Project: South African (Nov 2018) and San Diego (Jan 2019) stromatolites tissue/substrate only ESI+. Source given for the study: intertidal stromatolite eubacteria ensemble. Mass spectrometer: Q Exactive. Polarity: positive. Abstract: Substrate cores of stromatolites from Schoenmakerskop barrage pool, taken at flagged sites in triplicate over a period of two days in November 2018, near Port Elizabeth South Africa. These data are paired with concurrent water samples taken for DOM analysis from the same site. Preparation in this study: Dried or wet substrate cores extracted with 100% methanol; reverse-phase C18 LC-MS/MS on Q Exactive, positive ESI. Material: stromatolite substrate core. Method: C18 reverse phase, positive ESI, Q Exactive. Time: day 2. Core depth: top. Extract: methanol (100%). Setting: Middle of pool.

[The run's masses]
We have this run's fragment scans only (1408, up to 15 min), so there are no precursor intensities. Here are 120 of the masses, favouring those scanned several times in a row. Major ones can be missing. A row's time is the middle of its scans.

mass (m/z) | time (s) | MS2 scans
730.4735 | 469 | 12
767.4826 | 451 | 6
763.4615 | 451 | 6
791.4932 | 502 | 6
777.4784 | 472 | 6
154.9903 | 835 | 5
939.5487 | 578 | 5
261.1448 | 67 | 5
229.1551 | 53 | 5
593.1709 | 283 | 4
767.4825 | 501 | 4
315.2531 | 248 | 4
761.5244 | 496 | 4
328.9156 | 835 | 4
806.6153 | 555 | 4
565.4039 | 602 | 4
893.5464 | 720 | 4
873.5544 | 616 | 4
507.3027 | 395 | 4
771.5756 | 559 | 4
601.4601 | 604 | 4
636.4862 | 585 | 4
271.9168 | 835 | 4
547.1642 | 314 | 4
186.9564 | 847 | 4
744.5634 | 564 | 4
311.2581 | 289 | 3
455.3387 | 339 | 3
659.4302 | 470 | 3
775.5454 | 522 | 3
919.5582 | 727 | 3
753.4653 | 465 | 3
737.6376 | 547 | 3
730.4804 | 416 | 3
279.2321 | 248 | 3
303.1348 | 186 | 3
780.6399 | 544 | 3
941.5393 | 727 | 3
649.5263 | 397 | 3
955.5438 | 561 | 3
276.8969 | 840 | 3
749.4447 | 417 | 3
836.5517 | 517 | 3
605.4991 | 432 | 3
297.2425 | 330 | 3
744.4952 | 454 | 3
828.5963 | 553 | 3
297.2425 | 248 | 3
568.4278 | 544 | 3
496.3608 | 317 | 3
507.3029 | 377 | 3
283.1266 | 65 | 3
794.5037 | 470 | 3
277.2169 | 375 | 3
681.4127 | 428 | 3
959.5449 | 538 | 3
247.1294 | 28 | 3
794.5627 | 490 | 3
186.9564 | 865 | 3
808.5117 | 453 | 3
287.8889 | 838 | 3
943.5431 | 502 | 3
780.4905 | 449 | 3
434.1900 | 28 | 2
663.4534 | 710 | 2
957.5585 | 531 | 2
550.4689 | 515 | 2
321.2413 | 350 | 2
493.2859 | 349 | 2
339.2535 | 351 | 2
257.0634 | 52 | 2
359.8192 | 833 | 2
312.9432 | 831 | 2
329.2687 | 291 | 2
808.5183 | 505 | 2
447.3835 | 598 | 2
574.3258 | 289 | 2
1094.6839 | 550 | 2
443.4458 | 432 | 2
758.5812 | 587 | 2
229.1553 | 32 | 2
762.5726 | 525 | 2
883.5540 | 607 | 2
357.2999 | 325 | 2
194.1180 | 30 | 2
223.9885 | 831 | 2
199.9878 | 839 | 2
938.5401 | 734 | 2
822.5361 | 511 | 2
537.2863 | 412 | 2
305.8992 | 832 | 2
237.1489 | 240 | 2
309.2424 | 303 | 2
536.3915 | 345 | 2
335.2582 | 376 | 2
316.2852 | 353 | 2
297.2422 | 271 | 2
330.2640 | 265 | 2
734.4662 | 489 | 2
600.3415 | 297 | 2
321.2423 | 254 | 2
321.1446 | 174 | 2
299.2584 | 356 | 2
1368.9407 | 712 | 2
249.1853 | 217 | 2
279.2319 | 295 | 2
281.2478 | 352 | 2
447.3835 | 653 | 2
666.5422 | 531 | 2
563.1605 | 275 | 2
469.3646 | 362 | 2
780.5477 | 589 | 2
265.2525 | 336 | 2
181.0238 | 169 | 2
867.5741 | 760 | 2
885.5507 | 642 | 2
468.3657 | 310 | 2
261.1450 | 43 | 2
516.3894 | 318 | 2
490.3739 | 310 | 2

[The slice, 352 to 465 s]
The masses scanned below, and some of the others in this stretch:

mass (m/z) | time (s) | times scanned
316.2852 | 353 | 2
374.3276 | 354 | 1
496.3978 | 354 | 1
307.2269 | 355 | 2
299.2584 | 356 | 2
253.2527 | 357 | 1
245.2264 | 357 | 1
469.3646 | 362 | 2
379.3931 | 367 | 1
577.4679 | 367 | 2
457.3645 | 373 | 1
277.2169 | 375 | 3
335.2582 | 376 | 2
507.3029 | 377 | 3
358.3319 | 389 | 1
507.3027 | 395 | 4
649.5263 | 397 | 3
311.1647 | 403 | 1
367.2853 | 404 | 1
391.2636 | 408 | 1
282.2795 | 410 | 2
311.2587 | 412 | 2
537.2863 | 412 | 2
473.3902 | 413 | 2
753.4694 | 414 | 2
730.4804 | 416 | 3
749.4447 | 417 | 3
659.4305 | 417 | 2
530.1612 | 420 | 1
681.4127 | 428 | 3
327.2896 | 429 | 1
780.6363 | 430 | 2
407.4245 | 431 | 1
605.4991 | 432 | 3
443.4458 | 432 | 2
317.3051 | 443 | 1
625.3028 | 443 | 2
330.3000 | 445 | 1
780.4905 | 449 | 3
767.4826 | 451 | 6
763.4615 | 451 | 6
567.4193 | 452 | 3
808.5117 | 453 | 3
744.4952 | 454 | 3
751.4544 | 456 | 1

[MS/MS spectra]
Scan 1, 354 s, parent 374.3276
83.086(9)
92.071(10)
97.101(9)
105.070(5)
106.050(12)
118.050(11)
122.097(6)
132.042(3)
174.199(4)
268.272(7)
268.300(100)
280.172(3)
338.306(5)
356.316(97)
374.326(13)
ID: C21H44NO4+; most likely C21H43NO4 as [M+H]+. No structure assigned. Estimated probability 0.97.
Peak assignments: 374.326 precursor | 356.316 C21H42NO3+ (loss of H2O) | 338.306 C21H40NO2+ (loss of 2 H2O) | 268.300 C18H38N+ (loss of C3H6O4) | 122.097 C8H12N+ | 118.050 C4H8NO3+ | 106.050 C3H8NO3+ | 105.070 C8H9+ | 97.101 C7H13+ | 92.071 C3H10NO2+ | 83.086 C6H11+

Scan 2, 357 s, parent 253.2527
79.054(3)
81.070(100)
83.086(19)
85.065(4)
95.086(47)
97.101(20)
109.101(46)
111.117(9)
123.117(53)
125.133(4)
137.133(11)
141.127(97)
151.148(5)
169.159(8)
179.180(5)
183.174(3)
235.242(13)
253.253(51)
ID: Ion formula C17H33O+; adduct and structure open. Estimated probability 1.00.
Peak assignments: 253.253 precursor | 235.242 C17H31+ (loss of H2O) | 179.180 C13H23+ (loss of C4H10O) | 169.159 C11H21O+ (loss of C6H12) | 151.148 C11H19+ (loss of C6H14O) | 141.127 C9H17O+ (loss of C8H16) | 137.133 C10H17+ (loss of C7H16O) | 125.133 C9H17+ (loss of C8H16O) | 123.117 C9H15+ (loss of C8H18O) | 111.117 C8H15+ (loss of C9H18O) | 109.101 C8H13+ (loss of C9H20O) | 97.101 C7H13+ (loss of C10H20O) | 95.086 C7H11+ (loss of C10H22O) | 85.065 C5H9O+ (loss of C12H24) | 83.086 C6H11+ (loss of C11H22O) | 81.070 C6H9+ (loss of C11H24O)

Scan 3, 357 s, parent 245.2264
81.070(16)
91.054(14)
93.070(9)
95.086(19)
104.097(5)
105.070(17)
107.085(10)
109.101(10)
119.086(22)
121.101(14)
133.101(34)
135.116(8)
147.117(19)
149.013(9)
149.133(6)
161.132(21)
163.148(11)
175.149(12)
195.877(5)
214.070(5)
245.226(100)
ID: Ion formula C18H29+; adduct and structure open. Estimated probability 1.00.
Peak assignments: 245.226 precursor | 175.149 C13H19+ (loss of C5H10) | 163.148 C12H19+ (loss of C6H10) | 161.132 C12H17+ (loss of C6H12) | 149.133 C11H17+ (loss of C7H12) | 147.117 C11H15+ (loss of C7H14) | 135.116 C10H15+ (loss of C8H14) | 133.101 C10H13+ (loss of C8H16) | 121.101 C9H13+ (loss of C9H16) | 119.086 C9H11+ (loss of C9H18) | 109.101 C8H13+ (loss of C10H16) | 107.085 C8H11+ (loss of C10H18) | 105.070 C8H9+ (loss of C10H20) | 95.086 C7H11+ (loss of C11H18) | 93.070 C7H9+ (loss of C11H20) | 91.054 C7H7+ (loss of C11H22) | 81.070 C6H9+ (loss of C12H20)

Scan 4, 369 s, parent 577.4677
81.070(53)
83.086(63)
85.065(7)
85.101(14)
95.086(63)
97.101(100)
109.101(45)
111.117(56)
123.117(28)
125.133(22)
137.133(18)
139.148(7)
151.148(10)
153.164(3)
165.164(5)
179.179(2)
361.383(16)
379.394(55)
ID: Level 3: C32H64O8 | [M+H]+ | CC(O)CCCCCCCCCCCCCCCCCCCCCC(O)CCOC1OC(CO)C(O)C(O)C1O or isomer Branching and double-bond position are not determined by this spectrum.
Peak assignments: 379.394 C26H51O+ (loss of C6H14O7) | 179.179 C13H23+ | 165.164 C12H21+ | 153.164 C11H21+ | 151.148 C11H19+ | 139.148 C10H19+ | 137.133 C10H17+ | 125.133 C9H17+ | 123.117 C9H15+ | 111.117 C8H15+ | 109.101 C8H13+ | 97.101 C7H13+ | 95.086 C7H11+

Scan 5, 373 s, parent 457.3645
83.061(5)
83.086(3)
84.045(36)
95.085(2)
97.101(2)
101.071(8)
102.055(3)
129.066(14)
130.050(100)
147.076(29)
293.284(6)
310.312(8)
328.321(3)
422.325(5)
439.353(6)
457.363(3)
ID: C25H49N2O5+; most likely C25H48N2O5 as [M+H]+. No structure assigned. Estimated probability 1.00. Class: Carboxylic acids and derivatives.
Chance of each structure for C25H48N2O5 [M+H]+: CCCCCCCCCCCCCCCCCC(O)CC(=O)NC(CCC(N)=O)C(=O)O (in silico), p=0.20 | not listed, p=0.80
Peak assignments: 457.363 precursor | 439.353 C25H47N2O4+ (loss of H2O) | 422.325 C25H44NO4+ (loss of H2O + NH3) | 310.312 C20H40NO+ (loss of C5H9NO4) | 293.284 C20H37O+ (loss of C5H12N2O4) | 147.076 C5H11N2O3+ | 130.050 C5H8NO3+ | 129.066 C5H9N2O2+ | 101.071 C4H9N2O+ | 84.045 C4H6NO+ | 83.061 C4H7N2+

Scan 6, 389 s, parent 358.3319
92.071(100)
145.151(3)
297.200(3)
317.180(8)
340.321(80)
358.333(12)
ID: C21H44NO3+; most likely C21H43NO3 as [M+H]+. No structure assigned. Estimated probability 0.75.
Chance of each structure for C21H43NO3 [M+H]+: N-(2,3-dihydroxypropyl)octadecanamide, CCCCCCCCCCCCCCCCCC(=O)NCC(O)CO, p=0.42 | N-(2,3-dihydroxypropyl)-16-methylheptadecanamide, CC(C)CCCCCCCCCCCCCCC(=O)NCC(O)CO, p=0.13 | (3-amino-2-hydroxypropyl) octadecanoate, CCCCCCCCCCCCCCCCCC(=O)OCC(O)CN, p=0.05 | not listed, p=0.40
Peak assignments: 358.333 precursor | 340.321 C21H42NO2+ (loss of H2O) | 92.071 C3H10NO2+

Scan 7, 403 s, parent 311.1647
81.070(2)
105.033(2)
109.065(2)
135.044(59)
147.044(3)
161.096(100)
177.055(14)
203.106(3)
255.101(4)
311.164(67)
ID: C20H22O3, seen as [M+H]+. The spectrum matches Avobenzone, COc1ccc(C(=O)CC(=O)c2ccc(C(C)(C)C)cc2)cc1 (MSI level 2). Belongs to Phenylpropanoids and polyketides > Linear 1,3-diarylpropanoids.
Peak assignments: 311.164 precursor | 255.101 C16H15O3+ from *c1ccc(C(=O)CC(=O)c2ccc(OC)cc2)cc1 | 203.106 C13H15O2+ from *C(=O)CC(=O)c1ccc(C(C)(C)C)cc1 | 177.055 C10H9O3+ from *C(=O)CC(=O)c1ccc(OC)cc1 | 161.096 C11H13O+ from *C(=O)c1ccc(C(C)(C)C)cc1 | 147.044 C9H7O2+ (loss of C11H16O) | 135.044 C8H7O2+ methylenedioxybenzyl or methoxybenzoyl | 105.033 C7H5O+ benzoyl

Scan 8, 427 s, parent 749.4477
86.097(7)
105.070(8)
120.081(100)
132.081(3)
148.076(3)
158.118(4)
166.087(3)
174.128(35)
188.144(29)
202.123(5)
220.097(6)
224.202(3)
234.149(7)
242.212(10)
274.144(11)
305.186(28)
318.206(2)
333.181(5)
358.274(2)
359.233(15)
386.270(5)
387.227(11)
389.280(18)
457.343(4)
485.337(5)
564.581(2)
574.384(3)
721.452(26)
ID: C42H61N4O8+; most likely C42H60N4O8 as [M+H]+. No structure assigned. Estimated probability 0.94.
Peak assignments: 721.452 C41H61N4O7+ (loss of CO) | 485.337 C29H45N2O4+ | 389.280 C23H37N2O3+ | 387.227 C22H31N2O4+ | 386.270 C24H36NO3+ | 359.233 C21H31N2O3+ | 333.181 C18H25N2O4+ | 305.186 C17H25N2O3+ | 274.144 C16H20NO3+ | 242.212 C14H28NO2+ | 234.149 C14H20NO2+ | 220.097 C12H14NO3+ | 202.123 C13H16NO+ | 188.144 C13H18N+ | 174.128 C12H16N+ | 120.081 C8H10N+ | 105.070 C8H9+ | 86.097 C5H12N+

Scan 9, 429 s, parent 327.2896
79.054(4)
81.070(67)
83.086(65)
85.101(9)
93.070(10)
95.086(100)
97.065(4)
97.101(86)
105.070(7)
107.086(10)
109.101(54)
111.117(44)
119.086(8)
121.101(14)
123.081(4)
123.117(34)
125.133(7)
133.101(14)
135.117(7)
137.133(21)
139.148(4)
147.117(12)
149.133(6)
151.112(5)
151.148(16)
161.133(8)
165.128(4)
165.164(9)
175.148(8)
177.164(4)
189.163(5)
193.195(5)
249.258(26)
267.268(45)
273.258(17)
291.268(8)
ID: Ion formula C20H39O3+; adduct and structure open. Estimated probability 0.99.
Peak assignments: 291.268 C20H35O+ (loss of 2 H2O) | 273.258 C20H33+ (loss of 3 H2O) | 267.268 C18H35O+ (loss of C2H4O2) | 249.258 C18H33+ (loss of C2H6O3) | 193.195 C14H25+ (loss of C6H14O3) | 175.148 C13H19+ | 165.164 C12H21+ (loss of C8H18O3) | 161.133 C12H17+ | 151.148 C11H19+ (loss of C9H20O3) | 151.112 C10H15O+ | 149.133 C11H17+ | 147.117 C11H15+ | 137.133 C10H17+ (loss of C10H22O3) | 135.117 C10H15+ | 133.101 C10H13+ | 125.133 C9H17+ | 123.117 C9H15+ | 121.101 C9H13+ | 119.086 C9H11+ | 111.117 C8H15+ | 109.101 C8H13+ | 107.086 C8H11+ | 105.070 C8H9+ | 97.101 C7H13+ | 95.086 C7H11+ | 93.070 C7H9+ | 85.101 C6H13+ | 83.086 C6H11+ | 81.070 C6H9+

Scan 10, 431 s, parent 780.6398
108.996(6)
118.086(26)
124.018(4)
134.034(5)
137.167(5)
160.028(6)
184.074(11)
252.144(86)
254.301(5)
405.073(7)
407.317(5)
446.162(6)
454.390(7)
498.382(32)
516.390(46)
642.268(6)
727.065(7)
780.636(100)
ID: Ion formula probably C52H82N3O2+. This ion alone may not settle the call.

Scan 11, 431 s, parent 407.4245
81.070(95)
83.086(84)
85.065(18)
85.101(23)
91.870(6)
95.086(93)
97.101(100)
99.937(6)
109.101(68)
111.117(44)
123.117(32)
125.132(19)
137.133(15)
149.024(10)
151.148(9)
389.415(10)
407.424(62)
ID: Ion formula C28H55O+; adduct and structure open. Estimated probability 0.97.
Peak assignments: 407.424 precursor | 389.415 C28H53+ (loss of H2O) | 151.148 C11H19+ | 137.133 C10H17+ | 125.132 C9H17+ | 123.117 C9H15+ | 111.117 C8H15+ | 109.101 C8H13+ | 97.101 C7H13+ | 95.086 C7H11+ | 85.101 C6H13+ | 85.065 C5H9O+ | 83.086 C6H11+ | 81.070 C6H9+

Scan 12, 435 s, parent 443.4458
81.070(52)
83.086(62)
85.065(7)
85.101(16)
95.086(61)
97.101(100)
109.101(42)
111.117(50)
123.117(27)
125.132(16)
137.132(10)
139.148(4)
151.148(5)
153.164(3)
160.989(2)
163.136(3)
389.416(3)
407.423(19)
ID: C28H59O3+; most likely C28H58O3 as [M+H]+. No structure assigned. Estimated probability 0.99.
Chance of each structure for C28H58O3 [M+H]+: octacosane-1,10,28-triol, OCCCCCCCCCCCCCCCCCCC(O)CCCCCCCCCO, p=0.17 | octacosane-1,3,27-triol, CC(O)CCCCCCCCCCCCCCCCCCCCCCCC(O)CCO, p=0.06 | not listed, p=0.77
Peak assignments: 407.423 C28H55O+ (loss of 2 H2O) | 151.148 C11H19+ | 139.148 C10H19+ | 137.132 C10H17+ | 125.132 C9H17+ | 123.117 C9H15+ | 111.117 C8H15+ | 109.101 C8H13+ | 97.101 C7H13+ | 95.086 C7H11+ | 85.101 C6H13+ | 85.065 C5H9O+ | 83.086 C6H11+ | 81.070 C6H9+

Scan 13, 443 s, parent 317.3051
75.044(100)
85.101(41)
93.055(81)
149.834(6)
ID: [M+H]+ of MG O-16:0, C19H40O3. Estimated probability 0.95.
Peak assignments: 93.055 C3H9O3+ | 85.101 C6H13+ | 75.044 C3H7O2+

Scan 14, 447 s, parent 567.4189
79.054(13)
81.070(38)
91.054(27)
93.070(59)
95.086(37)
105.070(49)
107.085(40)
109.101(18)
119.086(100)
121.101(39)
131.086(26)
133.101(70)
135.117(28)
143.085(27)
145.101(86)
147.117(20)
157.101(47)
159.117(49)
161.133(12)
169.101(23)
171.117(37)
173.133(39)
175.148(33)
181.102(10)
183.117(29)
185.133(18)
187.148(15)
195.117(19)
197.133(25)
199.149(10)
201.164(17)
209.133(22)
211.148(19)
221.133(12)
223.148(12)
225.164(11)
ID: Ion formula C40H55O2+; adduct and structure open. Estimated probability 1.00. Class: Prenol lipids.
Peak assignments: 225.164 C17H21+ | 223.148 C17H19+ | 221.133 C17H17+ | 211.148 C16H19+ | 209.133 C16H17+ | 201.164 C15H21+ | 199.149 C15H19+ | 197.133 C15H17+ | 195.117 C15H15+ | 187.148 C14H19+ | 185.133 C14H17+ | 183.117 C14H15+ | 181.102 C14H13+ | 175.148 C13H19+ | 173.133 C13H17+ | 171.117 C13H15+ | 169.101 C13H13+ | 161.133 C12H17+ | 159.117 C12H15+ | 157.101 C12H13+ | 147.117 C11H15+ | 145.101 C11H13+ | 143.085 C11H11+ | 135.117 C10H15+ | 133.101 C10H13+ | 131.086 C10H11+ | 121.101 C9H13+ | 119.086 C9H11+ | 109.101 C8H13+ | 107.085 C8H11+ | 105.070 C8H9+ | 95.086 C7H11+ | 93.070 C7H9+ | 91.054 C7H7+ | 81.070 C6H9+ | 79.054 C6H7+

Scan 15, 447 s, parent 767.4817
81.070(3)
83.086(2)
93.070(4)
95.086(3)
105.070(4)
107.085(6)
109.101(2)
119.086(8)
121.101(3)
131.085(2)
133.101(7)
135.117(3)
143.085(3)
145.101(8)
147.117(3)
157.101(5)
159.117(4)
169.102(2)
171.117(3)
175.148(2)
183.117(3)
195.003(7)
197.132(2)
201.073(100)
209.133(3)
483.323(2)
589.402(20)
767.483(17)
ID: C47H68NaO7+; most likely C47H68O7 as [M+Na]+. No structure assigned. Estimated probability 0.93. Class: Prenol lipids.
Peak assignments: 767.483 precursor | 589.402 C40H54NaO2+ (loss of C7H14O5) | 201.073 C7H14NaO5+ | 157.101 C12H13+ | 145.101 C11H13+ | 133.101 C10H13+ | 119.086 C9H11+ | 107.085 C8H11+ | 93.070 C7H9+

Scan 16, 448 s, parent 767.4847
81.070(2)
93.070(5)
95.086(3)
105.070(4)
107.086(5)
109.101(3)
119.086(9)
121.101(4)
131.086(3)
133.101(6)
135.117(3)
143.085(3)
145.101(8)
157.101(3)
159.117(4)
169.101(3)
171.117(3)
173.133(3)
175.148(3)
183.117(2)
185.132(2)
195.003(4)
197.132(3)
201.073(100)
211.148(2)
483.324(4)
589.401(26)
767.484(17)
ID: C47H68NaO7+; most likely C47H68O7 as [M+Na]+. No structure assigned. Estimated probability 0.93. Class: Prenol lipids.
Peak assignments: 767.484 precursor | 589.401 C40H54NaO2+ (loss of C7H14O5) | 201.073 C7H14NaO5+ | 159.117 C12H15+ | 145.101 C11H13+ | 133.101 C10H13+ | 119.086 C9H11+ | 107.086 C8H11+ | 93.070 C7H9+

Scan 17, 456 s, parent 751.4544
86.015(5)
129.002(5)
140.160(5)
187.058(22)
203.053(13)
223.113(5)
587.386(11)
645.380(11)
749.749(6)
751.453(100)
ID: Ion formula probably C46H64NaO7+. This ion alone may not settle the call. Estimated probability 0.72.
Peak assignments: 751.453 precursor | 645.380 C40H53O7+ (loss of C6H11Na) | 587.386 C40H52NaO2+ (loss of C6H12O5) | 203.053 C6H12NaO6+ | 187.058 C6H12NaO5+

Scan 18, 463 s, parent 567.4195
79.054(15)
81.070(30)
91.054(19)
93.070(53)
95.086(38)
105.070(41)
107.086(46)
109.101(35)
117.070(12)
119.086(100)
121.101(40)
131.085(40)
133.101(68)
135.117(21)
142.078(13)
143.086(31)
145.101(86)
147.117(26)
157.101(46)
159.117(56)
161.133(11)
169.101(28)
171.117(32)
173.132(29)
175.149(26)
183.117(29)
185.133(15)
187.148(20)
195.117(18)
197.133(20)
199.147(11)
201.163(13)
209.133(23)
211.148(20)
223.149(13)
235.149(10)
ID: C40H55O2+; most likely C40H54O2 as [M+H]+. No structure assigned. Estimated probability 0.85. Class: Prenol lipids.
Chance of each structure for C40H54O2 [M+H]+: Diatoxanthin, CC(C#CC1=C(C)CC(O)CC1(C)C)=CC=CC(C)=CC=CC=C(C)C=CC=C(C)C=CC1=C(C)CC(O)CC1(C)C, p=0.11 | not listed, p=0.89
Peak assignments: 235.149 C18H19+ | 223.149 C17H19+ | 211.148 C16H19+ | 209.133 C16H17+ | 201.163 C15H21+ | 199.147 C15H19+ | 197.133 C15H17+ | 195.117 C15H15+ | 187.148 C14H19+ | 185.133 C14H17+ | 183.117 C14H15+ | 175.149 C13H19+ | 173.132 C13H17+ | 171.117 C13H15+ | 169.101 C13H13+ | 161.133 C12H17+ | 159.117 C12H15+ | 157.101 C12H13+ | 147.117 C11H15+ | 145.101 C11H13+ | 143.086 C11H11+ | 142.078 C11H10+• | 135.117 C10H15+ | 133.101 C10H13+ | 131.085 C10H11+ | 121.101 C9H13+ | 119.086 C9H11+ | 117.070 C9H9+ | 109.101 C8H13+ | 107.086 C8H11+ | 105.070 C8H9+ | 95.086 C7H11+ | 93.070 C7H9+ | 91.054 C7H7+ | 81.070 C6H9+ | 79.054 C6H7+

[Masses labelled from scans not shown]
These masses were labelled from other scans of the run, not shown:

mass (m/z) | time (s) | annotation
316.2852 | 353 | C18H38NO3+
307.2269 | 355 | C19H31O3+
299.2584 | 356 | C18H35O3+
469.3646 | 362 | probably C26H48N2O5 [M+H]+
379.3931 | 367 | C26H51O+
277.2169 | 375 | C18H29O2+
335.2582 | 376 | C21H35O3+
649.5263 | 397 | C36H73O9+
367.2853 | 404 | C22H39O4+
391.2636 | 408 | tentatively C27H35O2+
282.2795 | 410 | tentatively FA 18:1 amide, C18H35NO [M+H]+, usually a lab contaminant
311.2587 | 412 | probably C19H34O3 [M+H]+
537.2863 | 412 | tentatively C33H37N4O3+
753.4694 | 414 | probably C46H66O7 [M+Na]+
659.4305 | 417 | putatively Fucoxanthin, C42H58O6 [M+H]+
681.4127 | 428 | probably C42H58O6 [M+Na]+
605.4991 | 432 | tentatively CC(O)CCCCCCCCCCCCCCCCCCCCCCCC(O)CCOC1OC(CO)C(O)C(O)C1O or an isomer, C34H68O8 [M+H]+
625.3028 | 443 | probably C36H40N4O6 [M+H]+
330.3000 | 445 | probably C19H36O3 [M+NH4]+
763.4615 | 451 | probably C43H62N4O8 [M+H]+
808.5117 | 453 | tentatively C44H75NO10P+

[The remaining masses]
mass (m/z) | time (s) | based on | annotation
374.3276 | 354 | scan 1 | probably C21H43NO4 [M+H]+
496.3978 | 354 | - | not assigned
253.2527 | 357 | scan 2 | C17H33O+
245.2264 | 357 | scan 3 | C18H29+
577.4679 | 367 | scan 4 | tentatively CC(O)CCCCCCCCCCCCCCCCCCCCCC(O)CCOC1OC(CO)C(O)C(O)C1O or an isomer, C32H64O8 [M+H]+
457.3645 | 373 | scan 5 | probably C25H48N2O5 [M+H]+
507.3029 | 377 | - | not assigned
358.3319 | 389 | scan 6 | probably C21H43NO3 [M+H]+
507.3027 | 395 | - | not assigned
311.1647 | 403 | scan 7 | putatively Avobenzone, C20H22O3 [M+H]+
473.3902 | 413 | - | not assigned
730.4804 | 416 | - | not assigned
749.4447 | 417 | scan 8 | probably C42H60N4O8 [M+H]+
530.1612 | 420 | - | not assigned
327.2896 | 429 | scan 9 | C20H39O3+
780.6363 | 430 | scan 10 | tentatively C52H82N3O2+
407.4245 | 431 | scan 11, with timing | probably [M+H-2H2O]+ of the molecule that gives 443.4458 (C28H58O3)
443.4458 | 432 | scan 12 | probably C28H58O3 [M+H]+
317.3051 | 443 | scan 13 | MG O-16:0, C19H40O3 [M+H]+
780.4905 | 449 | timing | probably [M+NH4]+ of the molecule that gives 763.4615 (C43H62N4O8)
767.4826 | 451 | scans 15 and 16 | probably C47H68O7 [M+Na]+
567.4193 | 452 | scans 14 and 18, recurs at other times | probably C40H54O2 [M+H]+ (perhaps background, or a peak's tail)
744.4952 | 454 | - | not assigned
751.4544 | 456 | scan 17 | tentatively C46H64NaO7+

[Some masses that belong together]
- At 432 s, 2 masses probably come from one molecule, C28H58O3: 443.4458 [M+H]+ and 407.4245 [M+H-2H2O]+.
- At 451 s, 2 masses probably come from one molecule, C43H62N4O8: 763.4615 [M+H]+ and 780.4905 [M+NH4]+.